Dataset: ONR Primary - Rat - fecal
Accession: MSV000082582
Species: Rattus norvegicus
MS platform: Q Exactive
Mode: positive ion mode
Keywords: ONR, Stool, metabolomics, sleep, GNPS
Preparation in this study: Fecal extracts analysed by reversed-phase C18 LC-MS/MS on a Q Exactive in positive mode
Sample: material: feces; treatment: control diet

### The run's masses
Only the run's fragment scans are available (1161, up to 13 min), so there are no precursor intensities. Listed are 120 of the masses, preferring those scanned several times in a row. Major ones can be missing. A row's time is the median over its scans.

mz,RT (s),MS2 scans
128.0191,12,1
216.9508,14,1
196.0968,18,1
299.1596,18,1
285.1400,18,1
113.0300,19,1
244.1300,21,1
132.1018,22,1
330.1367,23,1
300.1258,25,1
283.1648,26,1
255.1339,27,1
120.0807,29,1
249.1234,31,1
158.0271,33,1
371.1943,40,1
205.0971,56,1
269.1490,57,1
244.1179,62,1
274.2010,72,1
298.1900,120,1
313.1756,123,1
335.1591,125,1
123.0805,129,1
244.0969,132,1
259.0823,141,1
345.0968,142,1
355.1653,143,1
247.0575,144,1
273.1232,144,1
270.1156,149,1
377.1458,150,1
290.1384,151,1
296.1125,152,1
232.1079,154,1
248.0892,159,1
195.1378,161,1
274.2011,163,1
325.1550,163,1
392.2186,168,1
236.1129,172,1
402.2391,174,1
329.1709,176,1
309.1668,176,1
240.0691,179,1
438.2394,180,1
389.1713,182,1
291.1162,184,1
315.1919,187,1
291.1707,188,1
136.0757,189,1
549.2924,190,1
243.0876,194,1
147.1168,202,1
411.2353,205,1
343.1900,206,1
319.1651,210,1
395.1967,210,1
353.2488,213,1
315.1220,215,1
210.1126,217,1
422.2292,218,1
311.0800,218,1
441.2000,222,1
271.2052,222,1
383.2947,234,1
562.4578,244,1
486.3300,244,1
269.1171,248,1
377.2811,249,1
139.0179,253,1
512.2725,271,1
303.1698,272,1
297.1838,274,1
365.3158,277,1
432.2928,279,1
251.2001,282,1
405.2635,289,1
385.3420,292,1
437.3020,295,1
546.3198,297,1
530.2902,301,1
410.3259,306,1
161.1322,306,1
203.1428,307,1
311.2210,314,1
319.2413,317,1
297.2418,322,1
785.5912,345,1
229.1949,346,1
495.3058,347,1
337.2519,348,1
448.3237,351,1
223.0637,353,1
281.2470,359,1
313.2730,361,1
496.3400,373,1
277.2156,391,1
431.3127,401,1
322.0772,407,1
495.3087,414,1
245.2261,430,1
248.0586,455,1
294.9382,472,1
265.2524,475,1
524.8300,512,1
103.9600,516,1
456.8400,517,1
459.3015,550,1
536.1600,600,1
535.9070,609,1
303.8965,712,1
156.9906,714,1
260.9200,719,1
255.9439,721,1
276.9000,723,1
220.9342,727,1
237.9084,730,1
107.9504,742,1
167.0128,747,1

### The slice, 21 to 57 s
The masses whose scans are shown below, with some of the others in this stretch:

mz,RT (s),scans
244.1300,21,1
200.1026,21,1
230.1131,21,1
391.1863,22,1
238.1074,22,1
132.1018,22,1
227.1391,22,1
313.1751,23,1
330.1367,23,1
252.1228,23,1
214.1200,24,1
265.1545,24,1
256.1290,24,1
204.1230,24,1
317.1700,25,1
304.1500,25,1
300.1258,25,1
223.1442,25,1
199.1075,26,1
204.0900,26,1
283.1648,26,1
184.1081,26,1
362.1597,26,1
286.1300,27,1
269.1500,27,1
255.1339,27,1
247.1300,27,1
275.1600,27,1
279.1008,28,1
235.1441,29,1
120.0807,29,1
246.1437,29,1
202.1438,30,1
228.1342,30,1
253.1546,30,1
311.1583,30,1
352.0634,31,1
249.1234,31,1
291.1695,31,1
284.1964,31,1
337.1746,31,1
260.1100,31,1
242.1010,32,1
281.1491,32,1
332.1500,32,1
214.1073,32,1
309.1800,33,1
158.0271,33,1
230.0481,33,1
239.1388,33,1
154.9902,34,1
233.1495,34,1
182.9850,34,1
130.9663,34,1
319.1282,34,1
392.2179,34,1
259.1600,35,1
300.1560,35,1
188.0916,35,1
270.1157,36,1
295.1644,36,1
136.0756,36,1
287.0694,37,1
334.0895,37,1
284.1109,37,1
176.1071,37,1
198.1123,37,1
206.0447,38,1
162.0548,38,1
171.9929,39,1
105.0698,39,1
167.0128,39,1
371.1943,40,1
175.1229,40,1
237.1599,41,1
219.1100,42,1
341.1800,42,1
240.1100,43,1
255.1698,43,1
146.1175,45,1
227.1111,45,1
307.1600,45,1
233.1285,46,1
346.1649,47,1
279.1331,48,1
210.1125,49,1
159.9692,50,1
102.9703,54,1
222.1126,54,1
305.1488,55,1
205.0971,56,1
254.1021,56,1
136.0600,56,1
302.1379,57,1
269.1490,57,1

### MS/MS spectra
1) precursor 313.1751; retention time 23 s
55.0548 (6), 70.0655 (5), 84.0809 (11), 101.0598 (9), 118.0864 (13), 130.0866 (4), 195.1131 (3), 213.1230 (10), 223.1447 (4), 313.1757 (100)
Ion formula probably C15H25N2O5+. (p = 0.50).
Peak assignments:
- 313.1757 C15H25N2O5+ (precursor)
- 223.1447 C12H19N2O2+ loss of C3H6O3
- 213.1230 C10H17N2O3+
- 195.1131 C10H15N2O2+
- 130.0866 C6H12NO2+
- 118.0864 C5H12NO2+
- 101.0598 C5H9O2+
- 84.0809 C5H10N+
- 70.0655 C4H8N+
- 55.0548 C4H7+

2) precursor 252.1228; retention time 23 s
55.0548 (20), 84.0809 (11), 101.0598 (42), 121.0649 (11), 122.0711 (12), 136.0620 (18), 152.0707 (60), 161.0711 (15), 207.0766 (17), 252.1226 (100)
The ion is C13H18NO4+. (p = 0.99).
Peak assignments:
- 252.1226 C13H18NO4+ (precursor)
- 152.0707 C8H10NO2+
- 121.0649 C8H9O+
- 101.0598 C5H9O2+
- 84.0809 C5H10N+
- 55.0548 C4H7+

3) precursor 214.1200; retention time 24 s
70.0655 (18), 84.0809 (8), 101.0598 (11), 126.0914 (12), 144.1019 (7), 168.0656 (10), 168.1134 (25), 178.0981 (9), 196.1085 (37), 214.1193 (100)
Losses from the precursor: 2 H2O to 178.0981. Small ions: 168.1134 C8H14N3O+, 168.0656 C8H10NO3+, 144.1019 C7H14NO2+, 126.0914 C7H12NO+, 101.0598 C5H9O2+, 84.0809 C5H10N+, 70.0655 C4H8N+. No confident formula. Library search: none.

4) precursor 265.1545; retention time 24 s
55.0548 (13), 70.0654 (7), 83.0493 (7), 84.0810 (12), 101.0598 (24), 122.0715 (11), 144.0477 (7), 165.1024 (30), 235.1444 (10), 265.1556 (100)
The ion is C14H21N2O3+. Another ion of the same compound would help confirm this. (p = 0.97).
Peak assignments:
- 265.1556 C14H21N2O3+ (precursor)
- 235.1444 C13H19N2O2+ loss of CH2O
- 165.1024 C9H13N2O+
- 101.0598 C5H9O2+
- 84.0810 C5H10N+
- 83.0493 C5H7O+
- 70.0654 C4H8N+
- 55.0548 C4H7+

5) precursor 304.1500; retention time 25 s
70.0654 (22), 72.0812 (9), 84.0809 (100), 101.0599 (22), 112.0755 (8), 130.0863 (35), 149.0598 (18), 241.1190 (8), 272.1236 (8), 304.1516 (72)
Likely formula C12H21N3O6 ([M+H]+, ion C12H22N3O6+). (p = 0.77).
Peak assignments:
- 304.1516 C12H22N3O6+ (precursor)
- 272.1236 C11H18N3O5+ loss of CH4O
- 241.1190 C11H17N2O4+ loss of CH5NO2
- 149.0598 C9H9O2+
- 130.0863 C6H12NO2+
- 112.0755 C6H10NO+
- 101.0599 C5H9O2+
- 84.0809 C5H10N+
- 72.0812 C4H10N+
- 70.0654 C4H8N+

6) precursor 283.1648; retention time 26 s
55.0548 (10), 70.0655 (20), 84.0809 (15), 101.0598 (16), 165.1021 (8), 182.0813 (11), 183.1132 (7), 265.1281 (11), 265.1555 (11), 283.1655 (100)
C14H23N2O4+ fits the precursor's mass; [M+H]+ of C14H22N2O4. Structure not assigned.
Peak assignments:
- 283.1655 C14H23N2O4+ (precursor)
- 265.1555 C14H21N2O3+ loss of H2O
- 183.1132 C9H15N2O2+
- 182.0813 C9H12NO3+
- 165.1021 C9H13N2O+
- 101.0598 C5H9O2+
- 84.0809 C5H10N+
- 70.0655 C4H8N+
- 55.0548 C4H7+

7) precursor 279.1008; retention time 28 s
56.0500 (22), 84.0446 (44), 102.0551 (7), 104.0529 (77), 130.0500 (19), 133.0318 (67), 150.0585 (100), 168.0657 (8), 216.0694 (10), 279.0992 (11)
[M+H]+, C10H18N2O5S, CSCCC(N=C(O)CCC(N)C(=O)O)C(=O)O, gamma-Glutamylmethionine [level 2]. Class: Organic acids and derivatives / Carboxylic acids and derivatives.
Peak assignments:
- 279.0992 C10H19N2O5S+ (precursor)
- 216.0694 C9H14NO3S+ loss of CH5NO2
- 168.0657 C8H10NO3+
- 150.0585 C5H12NO2S+
- 133.0318 C5H9O2S+ from *C(CCSC)C(=O)O
- 130.0500 C5H8NO3+
- 104.0529 C4H10NS+
- 102.0551 C4H8NO2+ from *CCC(N)C(=O)O
- 84.0446 C4H6NO+
- 56.0500 C3H6N+

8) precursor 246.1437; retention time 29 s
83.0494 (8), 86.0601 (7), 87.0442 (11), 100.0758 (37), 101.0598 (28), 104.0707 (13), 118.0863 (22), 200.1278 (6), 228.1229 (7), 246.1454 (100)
The ion is C10H20N3O4+. (p = 0.97).
Peak assignments:
- 246.1454 C10H20N3O4+ (precursor)
- 118.0863 C5H12NO2+
- 104.0707 C4H10NO2+
- 101.0598 C5H9O2+
- 100.0758 C5H10NO+
- 87.0442 C4H7O2+
- 86.0601 C4H8NO+
- 83.0494 C5H7O+

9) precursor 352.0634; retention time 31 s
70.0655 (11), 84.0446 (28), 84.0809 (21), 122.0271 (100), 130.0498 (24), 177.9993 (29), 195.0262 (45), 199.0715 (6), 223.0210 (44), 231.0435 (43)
The ion is C11H18N3O6S2+. A better scan would help confirm this. (p = 0.96).
Peak assignments:
- 231.0435 C8H11N2O4S+
- 223.0210 C6H11N2O3S2+
- 199.0715 C8H11N2O4+
- 195.0262 C5H11N2O2S2+
- 177.9993 C5H8NO2S2+
- 130.0498 C5H8NO3+
- 122.0271 C3H8NO2S+
- 84.0809 C5H10N+
- 84.0446 C4H6NO+
- 70.0655 C4H8N+
Structure candidates, most likely first:
- NC(CCC(=O)NC(CSSCC(N)C(=O)O)C(=O)O)C(=O)O as [M+H-H2O]+, p=17%
- NC(CCC(=O)NC1CSSCC(C(=O)O)NC1=O)C(=O)O as [M+H]+, p=7%
- something else, p=76%

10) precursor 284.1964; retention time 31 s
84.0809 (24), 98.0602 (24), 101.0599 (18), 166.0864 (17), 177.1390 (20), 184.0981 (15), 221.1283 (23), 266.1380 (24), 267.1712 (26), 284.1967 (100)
Ion formula probably C14H26N3O3+. A better scan would help confirm this. (p = 0.74).
Peak assignments:
- 284.1967 C14H26N3O3+ (precursor)
- 267.1712 C14H23N2O3+ loss of NH3
- 221.1283 C12H17N2O2+
- 177.1390 C11H17N2+
- 166.0864 C9H12NO2+
- 101.0599 C5H9O2+
- 98.0602 C5H8NO+
- 84.0809 C5H10N+

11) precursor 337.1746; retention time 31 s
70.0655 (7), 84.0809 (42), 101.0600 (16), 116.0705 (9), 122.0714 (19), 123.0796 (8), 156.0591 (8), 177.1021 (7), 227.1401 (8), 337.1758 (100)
Small ions: 122.0714 C6H8N3+, 116.0705 C5H10NO2+, 101.0600 C5H9O2+, 84.0809 C5H10N+, 70.0655 C4H8N+. No confident formula. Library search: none.

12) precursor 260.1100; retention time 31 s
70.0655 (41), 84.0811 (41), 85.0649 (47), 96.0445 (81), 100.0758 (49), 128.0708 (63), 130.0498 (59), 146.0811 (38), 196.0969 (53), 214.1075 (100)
Ion formula probably C9H19NNaO6+. Another ion of the same compound would help confirm this. (p = 0.87).
Peak assignments:
- 146.0811 C6H12NO3+
- 130.0498 C5H8NO3+
- 128.0708 C6H10NO2+
- 100.0758 C5H10NO+
- 96.0445 C5H6NO+
- 85.0649 C5H9O+
- 84.0811 C5H10N+
- 70.0655 C4H8N+

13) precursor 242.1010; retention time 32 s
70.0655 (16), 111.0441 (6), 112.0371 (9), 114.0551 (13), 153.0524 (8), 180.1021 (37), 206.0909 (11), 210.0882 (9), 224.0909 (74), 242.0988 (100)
Losses from the precursor: H2O to 224.0909. Small ions: 114.0551 C5H8NO2+, 111.0441 C6H7O2+, 70.0655 C4H8N+. No confident formula. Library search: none.

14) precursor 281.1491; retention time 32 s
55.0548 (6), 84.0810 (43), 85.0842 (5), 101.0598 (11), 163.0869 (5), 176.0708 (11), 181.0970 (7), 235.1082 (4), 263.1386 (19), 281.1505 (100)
Likely formula C14H20N2O4 ([M+H]+, ion C14H21N2O4+). (p = 0.73).
Peak assignments:
- 281.1505 C14H21N2O4+ (precursor)
- 263.1386 C14H19N2O3+ loss of H2O
- 235.1082 C12H15N2O3+ loss of C2H6O
- 181.0970 C9H13N2O2+
- 176.0708 C10H10NO2+
- 163.0869 C9H11N2O+
- 101.0598 C5H9O2+
- 84.0810 C5H10N+
- 55.0548 C4H7+
Structure candidates for C14H20N2O4 [M+H]+, most likely first:
- 2-(5-aminopentanoylamino)-3-(4-hydroxyphenyl)propanoic acid, NCCCCC(=O)NC(Cc1ccc(O)cc1)C(=O)O, p=31%
- Val-Tyr, CC(C)C(N)C(=O)NC(Cc1ccc(O)cc1)C(=O)O, p=8%
- something else, p=61%

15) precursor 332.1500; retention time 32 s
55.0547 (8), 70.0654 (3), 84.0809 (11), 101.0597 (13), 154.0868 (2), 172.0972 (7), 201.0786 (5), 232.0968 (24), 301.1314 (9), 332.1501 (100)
Ion formula probably C18H22NO5+. (p = 0.72).
Peak assignments:
- 332.1501 C18H22NO5+ (precursor)
- 301.1314 C17H19NO4+•
- 232.0968 C13H14NO3+
- 201.0786 C12H11NO2+•
- 172.0972 C8H14NO3+
- 154.0868 C8H12NO2+
- 101.0597 C5H9O2+
- 84.0809 C5H10N+
- 70.0654 C4H8N+
- 55.0547 C4H7+

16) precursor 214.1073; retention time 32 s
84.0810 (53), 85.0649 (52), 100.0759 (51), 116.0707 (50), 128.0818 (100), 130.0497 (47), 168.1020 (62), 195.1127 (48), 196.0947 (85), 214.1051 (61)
The ion is C10H16NO4+. (p = 0.98).
Peak assignments:
- 214.1051 C10H16NO4+ (precursor)
- 168.1020 C9H14NO2+ loss of CH2O2
- 130.0497 C5H8NO3+ loss of C5H8O
- 116.0707 C5H10NO2+ loss of C5H6O2
- 100.0759 C5H10NO+
- 85.0649 C5H9O+
- 84.0810 C5H10N+

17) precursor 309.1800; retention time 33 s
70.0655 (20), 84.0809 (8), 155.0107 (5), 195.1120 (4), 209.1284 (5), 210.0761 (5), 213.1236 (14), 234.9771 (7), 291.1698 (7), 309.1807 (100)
Ion formula probably C16H25N2O4+. A better scan would help confirm this. (p = 0.88).
Peak assignments:
- 309.1807 C16H25N2O4+ (precursor)
- 291.1698 C16H23N2O3+ loss of H2O
- 213.1236 C10H17N2O3+ loss of C6H8O
- 210.0761 C10H12NO4+ loss of C6H13N
- 209.1284 C11H17N2O2+
- 195.1120 C10H15N2O2+
- 84.0809 C5H10N+
- 70.0655 C4H8N+

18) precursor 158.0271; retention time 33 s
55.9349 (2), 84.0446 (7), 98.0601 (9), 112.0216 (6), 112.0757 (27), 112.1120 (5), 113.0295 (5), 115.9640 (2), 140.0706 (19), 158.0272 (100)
Ion formula probably C6H8NO2S+. The call may need more than this one scan.

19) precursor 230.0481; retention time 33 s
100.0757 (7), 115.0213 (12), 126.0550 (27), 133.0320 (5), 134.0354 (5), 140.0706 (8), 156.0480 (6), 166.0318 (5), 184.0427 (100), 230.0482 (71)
Likely formula C9H11NO4S ([M+H]+, ion C9H12NO4S+). (p = 0.77). Class: Carboxylic acids and derivatives.
Peak assignments:
- 230.0482 C9H12NO4S+ (precursor)
- 184.0427 C8H10NO2S+ loss of CH2O2
- 166.0318 C8H8NOS+ loss of CH2O2 + H2O
- 156.0480 C7H10NOS+ loss of C2H2O3
- 140.0706 C7H10NO2+ loss of C2H2O2S
- 133.0320 C5H9O2S+ loss of C4H3NO2
- 126.0550 C6H8NO2+
- 115.0213 C5H7OS+
- 100.0757 C5H10NO+
Structure candidates for C9H11NO4S [M+H]+, most likely first:
- CC1=C(C)C(=O)N(C(CS)C(=O)O)C1=O (in silico), p=7%
- CC1=C(O)C(=O)C2(C)SCC(C(=O)O)N12, p=5%
- something else, p=88%

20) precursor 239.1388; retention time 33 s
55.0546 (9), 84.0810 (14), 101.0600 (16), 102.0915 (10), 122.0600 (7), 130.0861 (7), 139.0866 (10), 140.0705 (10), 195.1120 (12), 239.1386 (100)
The ion is C12H19N2O3+. (p = 0.97).
Peak assignments:
- 239.1386 C12H19N2O3+ (precursor)
- 195.1120 C10H15N2O2+ loss of C2H4O
- 140.0705 C7H10NO2+ loss of C5H9NO
- 139.0866 C7H11N2O+
- 130.0861 C6H12NO2+
- 122.0600 C7H8NO+
- 102.0915 C5H12NO+
- 101.0600 C5H9O2+
- 84.0810 C5H10N+
- 55.0546 C4H7+

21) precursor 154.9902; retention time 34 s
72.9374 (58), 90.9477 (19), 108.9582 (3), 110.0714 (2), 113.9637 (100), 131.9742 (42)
Likely inorganic or metal-containing ion. (p = 0.80)

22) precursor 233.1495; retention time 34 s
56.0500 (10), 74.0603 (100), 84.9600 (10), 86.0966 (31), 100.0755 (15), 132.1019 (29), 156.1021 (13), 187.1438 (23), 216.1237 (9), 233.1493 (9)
The ion is C10H21N2O4+. (p = 1.00). Class: Carboxylic acids and derivatives.
Peak assignments:
- 233.1493 C10H21N2O4+ (precursor)
- 216.1237 C10H18NO4+ loss of NH3
- 187.1438 C9H19N2O2+ loss of CH2O2
- 156.1021 C8H14NO2+ loss of C2H7NO2
- 132.1019 C6H14NO2+
- 100.0755 C5H10NO+
- 86.0966 C5H12N+
- 74.0603 C3H8NO+
- 56.0500 C3H6N+

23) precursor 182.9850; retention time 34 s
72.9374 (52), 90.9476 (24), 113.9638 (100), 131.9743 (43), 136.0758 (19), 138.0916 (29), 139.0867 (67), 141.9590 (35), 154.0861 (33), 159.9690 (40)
Likely iron adduct ion: FeC5H7N2O2+. (p = 0.94)

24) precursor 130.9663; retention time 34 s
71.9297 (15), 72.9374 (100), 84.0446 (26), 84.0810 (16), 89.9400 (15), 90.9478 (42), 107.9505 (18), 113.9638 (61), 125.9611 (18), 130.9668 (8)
Likely inorganic or metal-containing ion. (p = 0.80)

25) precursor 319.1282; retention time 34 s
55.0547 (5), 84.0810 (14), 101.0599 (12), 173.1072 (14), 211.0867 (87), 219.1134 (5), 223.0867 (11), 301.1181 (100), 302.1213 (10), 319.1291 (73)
Likely formula C16H18N2O5 ([M+H]+, ion C16H19N2O5+). (p = 0.78).
Peak assignments:
- 319.1291 C16H19N2O5+ (precursor)
- 301.1181 C16H17N2O4+ loss of H2O
- 223.0867 C14H11N2O+
- 219.1134 C12H15N2O2+
- 211.0867 C13H11N2O+
- 173.1072 C11H13N2+
- 101.0599 C5H9O2+
- 84.0810 C5H10N+
- 55.0547 C4H7+
Structure candidates for C16H18N2O5 [M+H]+, most likely first:
- 1-(9H-pyrido[3,4-b]indol-1-yl)pentane-1,2,3,4,5-pentol, OCC(O)C(O)C(O)C(O)c1nccc2c1[nH]c1ccccc12 (in silico), p=11%
- OCc1cc2c([nH]c3ccccc32)c(C(O)C(O)C(O)CO)n1, p=6%
- 1-(1H-perimidin-2-yl)pentane-1,2,3,4,5-pentol, OCC(O)C(O)C(O)C(O)C1=Nc2cccc3cccc(c23)N1, p=4%
- something else, p=79%

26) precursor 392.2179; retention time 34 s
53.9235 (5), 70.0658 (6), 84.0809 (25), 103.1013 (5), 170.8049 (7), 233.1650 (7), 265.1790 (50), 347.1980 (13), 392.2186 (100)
Losses from the precursor: CH3NO to 347.1980. Small ions: 84.0809 C5H10N+, 70.0658 C4H8N+. Tentative formulas, best first: C20H30N3O5+ 0.49. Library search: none.

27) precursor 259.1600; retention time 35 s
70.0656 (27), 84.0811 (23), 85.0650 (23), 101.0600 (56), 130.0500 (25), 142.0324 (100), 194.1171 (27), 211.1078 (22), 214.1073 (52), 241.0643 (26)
Small ions: 84.0811 C5H10N+, 70.0656 C4H8N+. No confident formula. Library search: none.

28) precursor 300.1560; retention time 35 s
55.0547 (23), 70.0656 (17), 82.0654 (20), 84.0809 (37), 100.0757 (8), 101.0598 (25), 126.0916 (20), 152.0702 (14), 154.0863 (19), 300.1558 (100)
Small ions: 154.0863 C8H12NO2+, 126.0916 C7H12NO+, 101.0598 C5H9O2+, 100.0757 C5H10NO+, 84.0809 C5H10N+, 82.0654 C5H8N+, 70.0656 C4H8N+, 55.0547 C4H7+. No confident formula. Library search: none.

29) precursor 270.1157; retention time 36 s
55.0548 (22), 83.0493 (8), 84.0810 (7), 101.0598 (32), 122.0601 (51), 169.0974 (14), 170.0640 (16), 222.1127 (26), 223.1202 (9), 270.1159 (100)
Losses from the precursor: CH4S to 222.1127. Tentative formulas, best first: C13H20NO3S+ 0.69. If right, neutral C13H19NO3S, [M+H]+. Assuming C13H20NO3S+: assigned product ions: 222.1127 C12H16NO3+, 170.0640 C8H12NOS+, 122.0601 C7H8NO+, 101.0598 C5H9O2+, 84.0810 C5H10N+, 83.0493 C5H7O+, 55.0548 C4H7+. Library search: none.

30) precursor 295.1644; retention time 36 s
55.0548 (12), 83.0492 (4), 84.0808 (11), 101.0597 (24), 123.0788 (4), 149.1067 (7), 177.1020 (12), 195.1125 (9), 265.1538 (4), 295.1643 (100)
Ion formula probably C15H23N2O4+. A better scan would help confirm this. (p = 0.75).
Peak assignments:
- 295.1643 C15H23N2O4+ (precursor)
- 265.1538 C14H21N2O3+ loss of CH2O
- 195.1125 C10H15N2O2+
- 177.1020 C10H13N2O+
- 149.1067 C9H13N2+
- 101.0597 C5H9O2+
- 84.0808 C5H10N+
- 83.0492 C5H7O+
- 55.0548 C4H7+

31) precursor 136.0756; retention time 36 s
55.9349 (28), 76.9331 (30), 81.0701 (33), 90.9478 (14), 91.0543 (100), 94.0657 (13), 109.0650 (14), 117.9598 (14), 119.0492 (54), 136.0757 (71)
The ion is C8H10NO+. (p = 1.00).
Peak assignments:
- 136.0757 C8H10NO+ (precursor)
- 119.0492 C8H7O+ loss of NH3
- 109.0650 C7H9O+ loss of HCN
- 94.0657 C6H8N+ loss of C2H2O
- 91.0543 C7H7+ loss of CH3NO
- 81.0701 C6H9+ loss of C2HNO

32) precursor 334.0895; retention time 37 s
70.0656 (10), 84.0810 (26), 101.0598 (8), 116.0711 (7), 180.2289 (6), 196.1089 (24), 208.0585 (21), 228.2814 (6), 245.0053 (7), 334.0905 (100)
Tentative formulas, best first: C14H17NNaO7+ 0.53. If right, neutral C14H17NO7, [M+Na]+. Assuming C14H17NNaO7+: assigned product ions: 245.0053 C10H6NaO6+, 208.0585 C8H11NNaO4+, 116.0711 C5H10NO2+, 101.0598 C5H9O2+, 84.0810 C5H10N+, 70.0656 C4H8N+. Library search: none.

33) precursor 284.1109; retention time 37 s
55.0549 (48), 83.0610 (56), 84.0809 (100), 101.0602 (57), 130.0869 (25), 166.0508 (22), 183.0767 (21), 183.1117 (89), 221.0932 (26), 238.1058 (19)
Ion formula probably C11H19NNaO6+. Another ion of the same compound would help confirm this. (p = 0.52).
Peak assignments:
- 238.1058 C10H17NNaO4+ loss of CH2O2
- 166.0508 C8H8NO3+
- 130.0869 C6H12NO2+
- 101.0602 C5H9O2+
- 84.0809 C5H10N+
- 55.0549 C4H7+

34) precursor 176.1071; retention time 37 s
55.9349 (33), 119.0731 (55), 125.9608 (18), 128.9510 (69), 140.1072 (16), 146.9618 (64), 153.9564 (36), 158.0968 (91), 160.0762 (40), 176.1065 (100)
The ion is C11H14NO+.

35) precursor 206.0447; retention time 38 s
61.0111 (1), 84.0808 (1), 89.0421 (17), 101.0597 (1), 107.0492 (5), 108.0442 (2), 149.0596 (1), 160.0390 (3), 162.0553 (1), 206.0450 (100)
Likely formula C10H7NO4 ([M+H]+, ion C10H8NO4+).

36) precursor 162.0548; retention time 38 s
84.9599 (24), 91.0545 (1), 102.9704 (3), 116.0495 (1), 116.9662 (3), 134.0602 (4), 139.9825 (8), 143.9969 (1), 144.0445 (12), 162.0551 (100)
Ion formula probably C9H8NO2+.

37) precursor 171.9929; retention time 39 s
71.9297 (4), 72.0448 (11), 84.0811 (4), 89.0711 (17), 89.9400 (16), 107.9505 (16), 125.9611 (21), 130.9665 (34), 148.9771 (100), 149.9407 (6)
Likely inorganic or metal-containing ion. (p = 0.80)

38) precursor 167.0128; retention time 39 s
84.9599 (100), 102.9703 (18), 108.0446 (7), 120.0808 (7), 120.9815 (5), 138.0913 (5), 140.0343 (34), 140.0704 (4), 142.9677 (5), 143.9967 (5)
Likely calcium adduct ion: CaC5H7N2O2+. (p = 0.86)

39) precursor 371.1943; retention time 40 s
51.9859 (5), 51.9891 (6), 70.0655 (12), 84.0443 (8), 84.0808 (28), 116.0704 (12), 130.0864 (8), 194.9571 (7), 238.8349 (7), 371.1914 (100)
Small ions: 130.0864 C6H12NO2+, 116.0704 C5H10NO2+, 84.0808 C5H10N+, 84.0443 C4H6NO+, 70.0655 C4H8N+. No confident formula. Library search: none.

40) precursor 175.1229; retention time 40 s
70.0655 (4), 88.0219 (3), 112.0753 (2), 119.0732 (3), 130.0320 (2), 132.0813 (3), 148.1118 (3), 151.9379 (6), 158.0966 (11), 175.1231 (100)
The ion is C11H15N2+. (p = 0.95).
Peak assignments:
- 175.1231 C11H15N2+ (precursor)
- 158.0966 C11H12N+ loss of NH3
- 148.1118 C10H14N+ loss of HCN
- 132.0813 C9H10N+ loss of C2H5N
- 119.0732 C8H9N+•
- 70.0655 C4H8N+

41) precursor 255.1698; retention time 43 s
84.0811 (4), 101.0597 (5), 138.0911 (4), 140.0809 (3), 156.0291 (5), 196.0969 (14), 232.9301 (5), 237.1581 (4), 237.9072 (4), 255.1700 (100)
Ion formula probably C13H23N2O3+. (p = 0.55).
Peak assignments:
- 255.1700 C13H23N2O3+ (precursor)
- 196.0969 C10H14NO3+ loss of C3H9N
- 138.0911 C8H12NO+
- 101.0597 C5H9O2+
- 84.0811 C5H10N+

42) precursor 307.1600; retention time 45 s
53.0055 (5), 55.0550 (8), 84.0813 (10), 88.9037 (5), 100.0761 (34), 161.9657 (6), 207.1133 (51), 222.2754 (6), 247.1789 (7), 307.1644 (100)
Small ions: 100.0761 C5H10NO+, 84.0813 C5H10N+, 55.0550 C4H7+. No confident formula. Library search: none.

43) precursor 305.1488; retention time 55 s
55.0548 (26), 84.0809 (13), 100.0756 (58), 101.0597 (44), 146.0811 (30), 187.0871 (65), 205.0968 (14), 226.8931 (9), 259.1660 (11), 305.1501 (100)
Tentative formulas, best first: C16H21N2O4+ 0.70. If right, neutral C16H20N2O4, [M+H]+. Assuming C16H21N2O4+: assigned ions: 205.0968 C11H13N2O2+, 187.0871 C11H11N2O+, 146.0811 C6H12NO3+, 101.0597 C5H9O2+, 100.0756 C5H10NO+, 84.0809 C5H10N+, 55.0548 C4H7+. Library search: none.

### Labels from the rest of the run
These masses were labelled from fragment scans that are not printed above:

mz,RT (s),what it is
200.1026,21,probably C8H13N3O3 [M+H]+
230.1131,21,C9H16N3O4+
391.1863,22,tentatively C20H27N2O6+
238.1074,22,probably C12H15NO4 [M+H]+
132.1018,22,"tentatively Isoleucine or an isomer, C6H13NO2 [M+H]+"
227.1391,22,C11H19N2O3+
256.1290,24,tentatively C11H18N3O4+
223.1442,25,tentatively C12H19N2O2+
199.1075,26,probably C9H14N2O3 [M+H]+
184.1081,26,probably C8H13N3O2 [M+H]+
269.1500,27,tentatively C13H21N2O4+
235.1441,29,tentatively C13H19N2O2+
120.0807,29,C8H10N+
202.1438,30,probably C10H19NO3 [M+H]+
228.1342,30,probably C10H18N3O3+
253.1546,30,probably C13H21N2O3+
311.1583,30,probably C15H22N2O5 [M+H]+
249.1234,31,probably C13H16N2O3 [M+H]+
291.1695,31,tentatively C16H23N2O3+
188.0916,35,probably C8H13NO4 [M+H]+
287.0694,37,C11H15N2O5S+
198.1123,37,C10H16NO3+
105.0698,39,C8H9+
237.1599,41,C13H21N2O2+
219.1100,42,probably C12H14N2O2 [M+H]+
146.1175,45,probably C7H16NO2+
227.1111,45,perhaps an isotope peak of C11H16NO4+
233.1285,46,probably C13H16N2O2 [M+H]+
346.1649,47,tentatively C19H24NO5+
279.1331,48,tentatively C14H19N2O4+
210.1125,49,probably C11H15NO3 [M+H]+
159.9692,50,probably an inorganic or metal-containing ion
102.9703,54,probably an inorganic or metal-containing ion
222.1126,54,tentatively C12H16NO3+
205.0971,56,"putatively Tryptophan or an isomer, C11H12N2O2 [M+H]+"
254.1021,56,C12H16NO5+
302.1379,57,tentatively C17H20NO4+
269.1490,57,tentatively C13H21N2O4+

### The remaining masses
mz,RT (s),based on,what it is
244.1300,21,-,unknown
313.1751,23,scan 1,tentatively C15H25N2O5+
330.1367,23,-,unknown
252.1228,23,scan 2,C13H18NO4+
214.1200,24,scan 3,unknown
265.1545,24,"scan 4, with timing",probably [M+H-H2O]+ of the molecule that gives 283.1648 (C14H22N2O4)
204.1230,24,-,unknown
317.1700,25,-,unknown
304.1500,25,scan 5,probably C12H21N3O6 [M+H]+
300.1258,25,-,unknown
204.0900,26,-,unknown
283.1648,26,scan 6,probably C14H22N2O4 [M+H]+
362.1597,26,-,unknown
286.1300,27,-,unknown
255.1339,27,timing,probably [M+NH4]+ of the molecule that gives 238.1074 (C12H15NO4)
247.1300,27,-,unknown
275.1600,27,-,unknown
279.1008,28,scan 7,"putatively gamma-Glutamylmethionine, C10H18N2O5S [M+H]+"
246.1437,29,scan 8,C10H20N3O4+
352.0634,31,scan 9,probably C11H18N3O6S2+
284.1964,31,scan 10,tentatively C14H26N3O3+
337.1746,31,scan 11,unknown
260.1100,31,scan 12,tentatively C9H19NNaO6+
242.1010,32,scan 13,unknown
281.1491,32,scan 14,probably C14H20N2O4 [M+H]+
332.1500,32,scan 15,tentatively C18H22NO5+
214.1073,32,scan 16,C10H16NO4+
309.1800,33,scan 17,tentatively C16H25N2O4+
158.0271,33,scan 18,tentatively C6H8NO2S+
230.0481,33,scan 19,probably C9H11NO4S [M+H]+
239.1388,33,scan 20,C12H19N2O3+
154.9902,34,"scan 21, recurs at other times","probably an inorganic or metal-containing ion (perhaps background, or a peak's tail)"
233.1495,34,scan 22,C10H21N2O4+
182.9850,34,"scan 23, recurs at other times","probably an iron adduct ion (perhaps background, or a peak's tail)"
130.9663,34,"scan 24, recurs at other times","probably an inorganic or metal-containing ion (perhaps background, or a peak's tail)"
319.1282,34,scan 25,probably C16H18N2O5 [M+H]+
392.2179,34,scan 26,unknown
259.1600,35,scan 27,unknown
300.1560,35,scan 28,unknown
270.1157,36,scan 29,unknown
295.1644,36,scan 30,tentatively C15H23N2O4+
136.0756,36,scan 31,C8H10NO+
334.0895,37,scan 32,unknown
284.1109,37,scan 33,tentatively C11H19NNaO6+
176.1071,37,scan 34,probably C11H14NO+
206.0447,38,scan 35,probably C10H7NO4 [M+H]+
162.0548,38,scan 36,tentatively C9H8NO2+
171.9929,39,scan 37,probably an inorganic or metal-containing ion
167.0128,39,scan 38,probably a calcium adduct ion
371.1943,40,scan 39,unknown
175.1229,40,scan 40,C11H15N2+
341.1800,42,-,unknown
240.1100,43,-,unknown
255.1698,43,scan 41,tentatively C13H23N2O3+
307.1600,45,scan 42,unknown
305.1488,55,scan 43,unknown
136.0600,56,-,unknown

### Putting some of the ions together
- At 22 s, 2 masses probably come from one molecule, C12H15NO4: 238.1074 [M+H]+ and 255.1339 [M+NH4]+.
- At 26 s, 2 masses probably come from one molecule, C14H22N2O4: 283.1648 [M+H]+ and 265.1545 [M+H-H2O]+.